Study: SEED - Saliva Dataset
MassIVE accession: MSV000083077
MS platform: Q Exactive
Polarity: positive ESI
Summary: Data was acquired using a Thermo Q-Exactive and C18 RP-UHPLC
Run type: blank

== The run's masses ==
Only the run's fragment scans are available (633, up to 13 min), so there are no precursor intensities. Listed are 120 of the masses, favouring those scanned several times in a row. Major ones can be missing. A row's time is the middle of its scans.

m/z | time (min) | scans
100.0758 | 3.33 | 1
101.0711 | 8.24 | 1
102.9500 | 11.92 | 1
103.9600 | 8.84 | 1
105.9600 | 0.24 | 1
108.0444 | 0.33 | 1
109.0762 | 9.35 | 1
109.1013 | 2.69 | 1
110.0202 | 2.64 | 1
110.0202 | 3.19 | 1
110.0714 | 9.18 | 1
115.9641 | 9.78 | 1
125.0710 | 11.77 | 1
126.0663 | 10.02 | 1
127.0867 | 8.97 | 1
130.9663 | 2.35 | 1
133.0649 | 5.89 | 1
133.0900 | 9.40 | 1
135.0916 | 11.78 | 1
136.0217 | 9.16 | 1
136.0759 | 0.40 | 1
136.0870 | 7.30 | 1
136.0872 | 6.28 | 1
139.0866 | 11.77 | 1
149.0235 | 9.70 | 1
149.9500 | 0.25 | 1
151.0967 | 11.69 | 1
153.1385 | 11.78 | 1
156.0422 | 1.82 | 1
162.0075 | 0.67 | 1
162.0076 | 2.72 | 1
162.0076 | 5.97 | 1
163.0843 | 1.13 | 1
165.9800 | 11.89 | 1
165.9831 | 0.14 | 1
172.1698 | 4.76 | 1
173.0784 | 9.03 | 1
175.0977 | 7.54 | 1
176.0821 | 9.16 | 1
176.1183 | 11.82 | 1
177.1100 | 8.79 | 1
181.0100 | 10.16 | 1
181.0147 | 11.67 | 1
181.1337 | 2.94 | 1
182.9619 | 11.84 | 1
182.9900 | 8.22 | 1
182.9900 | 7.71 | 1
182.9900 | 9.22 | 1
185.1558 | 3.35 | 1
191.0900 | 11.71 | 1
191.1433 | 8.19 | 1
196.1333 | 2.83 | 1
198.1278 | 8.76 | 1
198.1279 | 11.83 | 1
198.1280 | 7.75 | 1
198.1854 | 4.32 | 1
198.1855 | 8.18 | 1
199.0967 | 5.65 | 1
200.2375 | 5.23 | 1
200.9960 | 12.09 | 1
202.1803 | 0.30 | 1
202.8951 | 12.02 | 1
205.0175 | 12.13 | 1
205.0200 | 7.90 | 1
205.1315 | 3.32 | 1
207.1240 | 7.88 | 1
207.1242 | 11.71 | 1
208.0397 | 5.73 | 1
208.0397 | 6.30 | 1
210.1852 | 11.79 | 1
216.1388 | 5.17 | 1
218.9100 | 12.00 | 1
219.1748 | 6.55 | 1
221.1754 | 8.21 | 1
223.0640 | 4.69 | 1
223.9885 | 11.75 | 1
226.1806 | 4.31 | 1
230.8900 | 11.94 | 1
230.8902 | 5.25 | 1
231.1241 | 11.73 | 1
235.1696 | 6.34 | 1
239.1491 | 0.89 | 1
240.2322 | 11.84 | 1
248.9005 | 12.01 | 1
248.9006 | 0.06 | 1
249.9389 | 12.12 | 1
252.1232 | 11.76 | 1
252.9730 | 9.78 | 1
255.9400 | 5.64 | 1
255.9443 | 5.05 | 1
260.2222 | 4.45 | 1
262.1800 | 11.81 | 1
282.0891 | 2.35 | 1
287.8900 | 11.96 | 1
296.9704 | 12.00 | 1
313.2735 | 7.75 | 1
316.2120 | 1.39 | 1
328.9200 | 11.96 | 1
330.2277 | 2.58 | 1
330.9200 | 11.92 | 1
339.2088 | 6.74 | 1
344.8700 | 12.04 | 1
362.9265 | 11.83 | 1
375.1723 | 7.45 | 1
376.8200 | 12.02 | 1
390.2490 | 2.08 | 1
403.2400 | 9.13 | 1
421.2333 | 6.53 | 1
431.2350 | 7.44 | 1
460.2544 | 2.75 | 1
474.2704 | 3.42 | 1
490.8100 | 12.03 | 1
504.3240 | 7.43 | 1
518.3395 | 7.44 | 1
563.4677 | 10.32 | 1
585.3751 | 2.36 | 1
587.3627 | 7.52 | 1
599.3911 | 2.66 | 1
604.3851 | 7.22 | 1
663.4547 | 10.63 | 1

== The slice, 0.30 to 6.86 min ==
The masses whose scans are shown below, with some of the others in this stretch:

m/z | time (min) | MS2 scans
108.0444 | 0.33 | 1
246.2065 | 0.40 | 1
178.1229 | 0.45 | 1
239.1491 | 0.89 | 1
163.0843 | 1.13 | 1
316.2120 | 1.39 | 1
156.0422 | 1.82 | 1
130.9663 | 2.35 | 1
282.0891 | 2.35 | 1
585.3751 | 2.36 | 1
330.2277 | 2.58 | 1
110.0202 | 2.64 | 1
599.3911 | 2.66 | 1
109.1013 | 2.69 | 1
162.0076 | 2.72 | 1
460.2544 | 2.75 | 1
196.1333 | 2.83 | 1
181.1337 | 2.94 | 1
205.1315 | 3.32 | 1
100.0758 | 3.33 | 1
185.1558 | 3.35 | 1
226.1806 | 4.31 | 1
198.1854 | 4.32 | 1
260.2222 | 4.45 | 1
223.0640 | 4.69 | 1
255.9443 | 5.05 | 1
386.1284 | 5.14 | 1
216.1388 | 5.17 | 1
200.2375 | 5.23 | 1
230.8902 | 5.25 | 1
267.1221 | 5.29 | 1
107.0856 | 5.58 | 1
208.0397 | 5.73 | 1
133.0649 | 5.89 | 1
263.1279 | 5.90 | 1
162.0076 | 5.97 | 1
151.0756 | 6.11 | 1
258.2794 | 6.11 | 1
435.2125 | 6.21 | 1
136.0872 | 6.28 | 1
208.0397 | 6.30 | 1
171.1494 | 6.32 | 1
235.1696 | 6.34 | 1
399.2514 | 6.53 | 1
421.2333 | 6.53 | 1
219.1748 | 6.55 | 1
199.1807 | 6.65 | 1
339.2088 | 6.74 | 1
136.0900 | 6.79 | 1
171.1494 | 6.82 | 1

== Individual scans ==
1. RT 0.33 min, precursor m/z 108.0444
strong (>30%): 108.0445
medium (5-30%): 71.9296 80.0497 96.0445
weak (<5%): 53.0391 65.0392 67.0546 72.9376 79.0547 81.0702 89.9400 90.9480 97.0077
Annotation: Ion formula C6H6NO+; adduct and structure open.
Structure candidates, most likely first: Pyridine-3-carbaldehyde, O=Cc1cccnc1 as [M+H]+ (17%); 5-(hydroxymethyl)-1H-pyrrole-2-carbaldehyde, O=Cc1ccc(CO)[nH]1 as [M+H-H2O]+ (4%); Pyridine-2-carbaldehyde, O=Cc1ccccn1 as [M+H]+ (4%); 3-(hydroxymethyl)-1H-pyrrole-2-carbaldehyde, O=Cc1[nH]ccc1CO as [M+H-H2O]+ (4%); 1,4-dihydropyridine-3-carboxylic acid, O=C(O)C1=CNC=CC1 as [M+H-H2O]+ (4%); not listed (67%)
Peak formulas, by exact mass: 108.0445: precursor; 80.0497: C5H6N+ (CO lost); 53.0391: C4H5+ (C2HNO lost)

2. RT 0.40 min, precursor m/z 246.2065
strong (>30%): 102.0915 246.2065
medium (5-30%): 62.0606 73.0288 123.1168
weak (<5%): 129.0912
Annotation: Ion formula C13H28NO3+; adduct and structure open.
Peak formulas, by exact mass: 246.2065: precursor; 123.1168: C9H15+; 102.0915: C5H12NO+ (C8H16O2 lost); 73.0288: C3H5O2+ (C10H23NO lost); 62.0606: C2H8NO+ (C11H20O2 lost)

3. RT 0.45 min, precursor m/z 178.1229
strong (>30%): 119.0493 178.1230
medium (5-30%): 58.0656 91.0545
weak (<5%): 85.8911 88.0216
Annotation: Ion formula C11H16NO+; adduct and structure open.
Structure candidates for C11H16NO [M]+, most likely first: (3-formylphenyl)methyl-trimethylazanium, C[N+](C)(C)Cc1cccc(C=O)c1 (18%); (2-formylphenyl)methyl-trimethylazanium, C[N+](C)(C)Cc1ccccc1C=O (18%); trimethyl(phenacyl)azanium, C[N+](C)(C)CC(=O)c1ccccc1 (16%); (4-formylphenyl)methyl-trimethylazanium, C[N+](C)(C)Cc1ccc(C=O)cc1 (4%); not listed (44%)
Peak formulas, by exact mass: 178.1230: precursor; 119.0493: C8H7O+ (C3H9N lost); 91.0545: C7H7+ (C4H9NO lost); 58.0656: C3H8N+ (C8H8O lost)

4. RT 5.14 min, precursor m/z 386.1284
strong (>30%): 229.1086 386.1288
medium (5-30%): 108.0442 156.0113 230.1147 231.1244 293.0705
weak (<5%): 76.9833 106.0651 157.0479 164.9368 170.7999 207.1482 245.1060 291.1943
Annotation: Likely formula C18H19N5O3S ([M+H]+, ion C18H20N5O3S+).
Structure candidates for C18H19N5O3S [M+H]+, most likely first: Nc1ccc(S(=O)(=O)Nc2nc3ccccc3nc2N2CCOCC2)cc1 (11%); not listed (89%)
Peak formulas, by exact mass: 386.1288: precursor; 293.0705: C12H13N4O3S+ (C6H7N lost); 231.1244: C12H15N4O+ (C6H5NO2S lost); 229.1086: C12H13N4O+ (C6H7NO2S lost); 156.0113: C6H6NO2S+; 108.0442: C6H6NO+; 106.0651: C7H8N+

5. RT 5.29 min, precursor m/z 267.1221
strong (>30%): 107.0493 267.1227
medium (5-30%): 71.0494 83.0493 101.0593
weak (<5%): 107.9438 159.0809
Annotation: Ion formula C14H19O5+; adduct and structure open.
Peak formulas, by exact mass: 267.1227: precursor; 159.0809: C11H11O+ (C3H8O4 lost); 107.0493: C7H7O+ (C7H12O4 lost); 101.0593: C5H9O2+ (C9H10O3 lost); 83.0493: C5H7O+ (C9H12O4 lost); 71.0494: C4H7O+ (C10H12O4 lost)

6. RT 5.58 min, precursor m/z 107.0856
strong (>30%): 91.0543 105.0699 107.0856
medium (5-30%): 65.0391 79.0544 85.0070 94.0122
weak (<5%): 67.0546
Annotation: Ion formula C8H11+; adduct and structure open.
Structure candidates for C8H12O [M+H-H2O]+, most likely first: 2,5-dimethylcyclohexa-2,4-dien-1-ol, CC1=CC=C(C)C(O)C1 (7%); 1,5-dimethylcyclohexa-2,4-dien-1-ol, CC1=CC=CC(C)(O)C1 (6%); 1,4-dimethylcyclohexa-2,4-dien-1-ol, CC1=CCC(C)(O)C=C1 (5%); not listed (82%)
Peak formulas, by exact mass: 107.0856: precursor; 91.0543: C7H7+ (CH4 lost); 79.0544: C6H7+ (C2H4 lost); 65.0391: C5H5+ (C3H6 lost)

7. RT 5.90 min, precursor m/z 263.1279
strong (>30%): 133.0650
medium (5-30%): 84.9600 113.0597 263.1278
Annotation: Ion formula C15H19O4+; adduct and structure open.
Peak formulas, by exact mass: 263.1278: precursor; 133.0650: C9H9O+ (C6H10O3 lost); 113.0597: C6H9O2+ (C9H10O2 lost)

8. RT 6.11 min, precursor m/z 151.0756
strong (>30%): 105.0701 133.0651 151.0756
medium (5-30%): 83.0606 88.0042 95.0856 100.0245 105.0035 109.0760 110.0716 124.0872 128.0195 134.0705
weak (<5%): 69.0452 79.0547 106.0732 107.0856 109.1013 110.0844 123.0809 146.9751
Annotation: Likely formula C9H10O2 ([M+H]+, ion C9H11O2+).
Structure candidates for C9H10O2 [M+H]+, most likely first: Hydrocinnamic acid, O=C(O)CCc1ccccc1 (21%); 3-methyl-4,5-dihydro-3H-2-benzofuran-1-one, CC1OC(=O)C2=C1CCC=C2 (4%); CC(=O)c1cc(C)ccc1O (3%); not listed (72%)
Peak formulas, by exact mass: 151.0756: precursor; 133.0651: C9H9O+ (H2O lost); 123.0809: C8H11O+ (CO lost); 107.0856: C8H11+ (CO2 lost); 105.0701: C8H9+ (CH2O2 lost); 95.0856: C7H11+ (C2O2 lost); 79.0547: C6H7+ (C3H4O2 lost)

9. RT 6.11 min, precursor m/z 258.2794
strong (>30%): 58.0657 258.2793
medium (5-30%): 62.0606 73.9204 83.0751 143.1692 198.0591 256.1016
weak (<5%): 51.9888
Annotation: Ion formula C16H36NO+; adduct and structure open.
Peak formulas, by exact mass: 258.2793: precursor; 62.0606: C2H8NO+ (C14H28 lost); 58.0657: C3H8N+

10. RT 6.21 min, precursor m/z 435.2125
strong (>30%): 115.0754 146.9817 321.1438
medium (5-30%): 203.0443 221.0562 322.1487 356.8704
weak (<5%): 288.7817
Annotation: Likely formula C18H37O8P ([M+Na]+, ion C18H37NaO8P+). Likely class: Organic phosphoric acids and derivatives.
Structure candidates for C18H37O8P [M+Na]+, most likely first: bis(2-butoxyethyl) 2-(4-oxobutoxy)ethyl phosphate, CCCCOCCOP(=O)(OCCOCCCC)OCCOCCCC=O (11%); CCCCOCCOP(=O)(OCCOCCCC)OCCOC(=O)CCC (in silico) (8%); CCCCOCCOP(=O)(OCCOCCCC)OCCOC(=O)C(C)C (in silico) (3%); not listed (78%)
Peak formulas, by exact mass: 321.1438: C12H27NaO6P+ (C6H10O2 lost); 221.0562: C6H15NaO5P+; 203.0443: C6H13NaO4P+; 146.9817: C2H5NaO4P+; 115.0754: C6H11O2+

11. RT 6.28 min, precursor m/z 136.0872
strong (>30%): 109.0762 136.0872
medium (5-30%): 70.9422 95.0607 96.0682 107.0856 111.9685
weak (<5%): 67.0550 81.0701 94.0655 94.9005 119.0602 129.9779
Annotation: Ion formula C7H10N3+; adduct and structure open.
Peak formulas, by exact mass: 136.0872: precursor; 119.0602: C7H7N2+ (NH3 lost); 109.0762: C6H9N2+ (HCN lost); 95.0607: C5H7N2+ (C2H3N lost); 94.0655: C6H8N+ (CH2N2 lost); 81.0701: C6H9+ (CHN3 lost); 67.0550: C5H7+ (C2H3N3 lost)

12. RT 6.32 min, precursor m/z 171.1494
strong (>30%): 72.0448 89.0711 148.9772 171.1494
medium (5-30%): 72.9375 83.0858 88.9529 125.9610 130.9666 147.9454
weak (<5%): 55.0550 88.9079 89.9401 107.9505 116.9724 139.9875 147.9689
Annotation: Ion formula C9H19N2O+; adduct and structure open.
Structure candidates for C9H18N2O [M+H]+, most likely first: 3-Cyclohexyl-1,1-dimethylurea, CN(C)C(=O)NC1CCCCC1 (37%); not listed (63%)
Peak formulas, by exact mass: 171.1494: precursor; 89.0711: C3H9N2O+ (C6H10 lost); 83.0858: C6H11+ (C3H8N2O lost); 72.0448: C3H6NO+ (C6H13N lost); 55.0550: C4H7+ (C5H12N2O lost)

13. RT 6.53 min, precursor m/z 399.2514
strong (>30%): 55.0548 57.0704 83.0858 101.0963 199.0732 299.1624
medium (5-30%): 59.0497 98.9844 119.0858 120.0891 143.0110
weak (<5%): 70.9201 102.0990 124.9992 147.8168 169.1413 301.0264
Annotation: Tri(butoxyethyl)phosphate, CCCCOCCOP(=O)(OCCOCCCC)OCCOCCCC; C18H39O7P, [M+H]+. No standard was run.
Structure candidates for C18H39O7P [M+H]+, most likely first: Tri(butoxyethyl)phosphate, CCCCOCCOP(=O)(OCCOCCCC)OCCOCCCC (97%); not listed (3%)
Peak formulas, by exact mass: 299.1624: C12H28O6P+ (piece *OP(=O)(OCCOCCCC)OCCOCCCC); 199.0732: C6H16O5P+; 143.0110: C2H8O5P+; 119.0858: C9H11+; 101.0963: C6H13O+ (piece *CCOCCCC); 98.9844: H4O4P+; 83.0858: C6H11+; 59.0497: C3H7O+; 57.0704: C4H9+ (piece *CCCC); 55.0548: C4H7+

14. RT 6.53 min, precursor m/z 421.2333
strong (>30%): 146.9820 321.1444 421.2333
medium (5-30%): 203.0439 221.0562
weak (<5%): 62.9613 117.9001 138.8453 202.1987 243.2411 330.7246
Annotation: Appears at about the same time as scan 13, and the two masses fit one molecule, C18H39O7P, as [M+H]+ there and [M+Na]+ here. The ion is then C18H39NaO7P+.
Structure candidates for C18H39O7P [M+Na]+, most likely first: Tri(butoxyethyl)phosphate, CCCCOCCOP(=O)(OCCOCCCC)OCCOCCCC (17%); not listed (83%)
Peak formulas, by exact mass: 421.2333: precursor; 321.1444: C12H27NaO6P+ (C6H12O lost); 221.0562: C6H15NaO5P+; 203.0439: C6H13NaO4P+; 146.9820: C2H5NaO4P+

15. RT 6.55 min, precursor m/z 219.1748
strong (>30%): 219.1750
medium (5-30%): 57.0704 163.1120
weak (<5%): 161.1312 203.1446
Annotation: Likely formula C15H22O ([M+H]+, ion C15H23O+).
Structure candidates, most likely first: 3,5-Di-tert-butylbenzaldehyde, CC(C)(C)c1cc(C=O)cc(C(C)(C)C)c1 as [M+H]+ (35%); 3,5-Di-tert-butyl-4-hydroxybenzyl alcohol, CC(C)(C)c1cc(CO)cc(C(C)(C)C)c1O as [M+H-H2O]+ (8%); not listed (57%)
Peak formulas, by exact mass: 219.1750: precursor; 163.1120: C11H15O+ (C4H8 lost); 57.0704: C4H9+ (C11H14O lost)

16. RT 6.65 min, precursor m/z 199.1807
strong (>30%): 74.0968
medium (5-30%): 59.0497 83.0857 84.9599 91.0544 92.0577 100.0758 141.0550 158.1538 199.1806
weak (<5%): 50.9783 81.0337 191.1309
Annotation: Likely formula C11H22N2O ([M+H]+, ion C11H23N2O+).
Structure candidates for C11H22N2O [M+H]+, most likely first: 3-cyclohexyl-1,1-diethylurea, CCN(CC)C(=O)NC1CCCCC1 (10%); not listed (90%)
Peak formulas, by exact mass: 199.1806: precursor; 158.1538: C9H20NO+ (C2H3N lost); 100.0758: C5H10NO+ (C6H13N lost); 91.0544: C7H7+; 83.0857: C6H11+ (C5H12N2O lost); 81.0337: C5H5O+; 74.0968: C4H12N+ (C7H11NO lost); 59.0497: C3H7O+ (C8H16N2 lost)

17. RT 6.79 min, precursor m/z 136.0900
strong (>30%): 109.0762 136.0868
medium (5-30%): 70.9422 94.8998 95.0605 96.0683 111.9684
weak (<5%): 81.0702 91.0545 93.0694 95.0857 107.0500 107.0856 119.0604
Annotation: Ion formula C7H10N3+; adduct and structure open.
Peak formulas, by exact mass: 136.0868: precursor; 119.0604: C7H7N2+ (NH3 lost); 109.0762: C6H9N2+ (HCN lost); 95.0605: C5H7N2+ (C2H3N lost); 81.0702: C6H9+ (CHN3 lost)

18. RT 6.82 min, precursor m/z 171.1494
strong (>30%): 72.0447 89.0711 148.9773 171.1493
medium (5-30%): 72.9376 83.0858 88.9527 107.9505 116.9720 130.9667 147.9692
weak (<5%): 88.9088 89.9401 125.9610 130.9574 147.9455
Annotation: Ion formula C9H19N2O+; adduct and structure open.
Structure candidates for C9H18N2O [M+H]+, most likely first: 3-Cyclohexyl-1,1-dimethylurea, CN(C)C(=O)NC1CCCCC1 (37%); not listed (63%)
Peak formulas, by exact mass: 171.1493: precursor; 89.0711: C3H9N2O+ (C6H10 lost); 83.0858: C6H11+ (C3H8N2O lost); 72.0447: C3H6NO+ (C6H13N lost)

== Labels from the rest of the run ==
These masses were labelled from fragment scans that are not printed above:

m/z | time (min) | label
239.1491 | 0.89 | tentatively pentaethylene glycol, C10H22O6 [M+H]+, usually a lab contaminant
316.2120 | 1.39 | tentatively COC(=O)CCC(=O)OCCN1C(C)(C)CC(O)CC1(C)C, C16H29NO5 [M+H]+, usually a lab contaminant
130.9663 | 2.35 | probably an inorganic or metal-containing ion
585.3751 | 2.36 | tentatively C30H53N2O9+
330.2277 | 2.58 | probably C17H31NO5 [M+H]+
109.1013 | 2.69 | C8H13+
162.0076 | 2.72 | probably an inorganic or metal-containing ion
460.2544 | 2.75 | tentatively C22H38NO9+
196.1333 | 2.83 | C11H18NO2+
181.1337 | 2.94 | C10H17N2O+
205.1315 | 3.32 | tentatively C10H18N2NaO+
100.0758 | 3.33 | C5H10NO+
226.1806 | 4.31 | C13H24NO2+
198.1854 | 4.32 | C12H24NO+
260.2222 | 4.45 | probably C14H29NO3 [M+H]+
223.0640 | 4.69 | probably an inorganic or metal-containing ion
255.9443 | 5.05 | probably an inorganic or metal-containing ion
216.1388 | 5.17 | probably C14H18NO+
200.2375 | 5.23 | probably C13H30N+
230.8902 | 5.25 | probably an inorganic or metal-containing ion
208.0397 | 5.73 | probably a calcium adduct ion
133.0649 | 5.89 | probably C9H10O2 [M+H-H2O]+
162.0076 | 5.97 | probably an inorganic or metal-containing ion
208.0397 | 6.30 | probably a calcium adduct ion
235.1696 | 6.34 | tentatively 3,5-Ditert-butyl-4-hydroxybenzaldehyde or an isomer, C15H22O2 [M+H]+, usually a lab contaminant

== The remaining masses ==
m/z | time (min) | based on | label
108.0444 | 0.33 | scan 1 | C6H6NO+
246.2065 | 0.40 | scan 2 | C13H28NO3+
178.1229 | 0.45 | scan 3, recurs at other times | C11H16NO+ (perhaps background, or a peak's tail)
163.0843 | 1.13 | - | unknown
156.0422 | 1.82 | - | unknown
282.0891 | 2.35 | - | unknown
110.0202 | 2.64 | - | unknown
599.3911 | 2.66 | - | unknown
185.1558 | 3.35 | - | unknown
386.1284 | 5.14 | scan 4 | probably C18H19N5O3S [M+H]+
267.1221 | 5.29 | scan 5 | C14H19O5+
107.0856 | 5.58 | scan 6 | C8H11+
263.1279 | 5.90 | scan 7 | C15H19O4+
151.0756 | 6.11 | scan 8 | probably C9H10O2 [M+H]+
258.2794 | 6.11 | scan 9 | C16H36NO+
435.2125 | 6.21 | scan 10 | probably C18H37O8P [M+Na]+
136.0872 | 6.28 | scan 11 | C7H10N3+
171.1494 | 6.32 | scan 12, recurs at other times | C9H19N2O+ (perhaps background, or a peak's tail)
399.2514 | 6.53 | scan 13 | Tri(butoxyethyl)phosphate, C18H39O7P [M+H]+, usually a lab contaminant
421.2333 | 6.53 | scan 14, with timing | probably [M+Na]+ of the molecule that gives 399.2514 (Tri(butoxyethyl)phosphate), usually a lab contaminant
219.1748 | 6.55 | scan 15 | probably C15H22O [M+H]+
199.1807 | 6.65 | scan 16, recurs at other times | probably C11H22N2O [M+H]+ (perhaps background, or a peak's tail)
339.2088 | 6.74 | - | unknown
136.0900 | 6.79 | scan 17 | C7H10N3+
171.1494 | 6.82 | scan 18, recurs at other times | C9H19N2O+ (perhaps background, or a peak's tail)

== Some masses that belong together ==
- At 6.53 min, 2 masses probably come from one molecule, Tri(butoxyethyl)phosphate (C18H39O7P), usually a lab contaminant: 399.2514 [M+H]+ and 421.2333 [M+Na]+.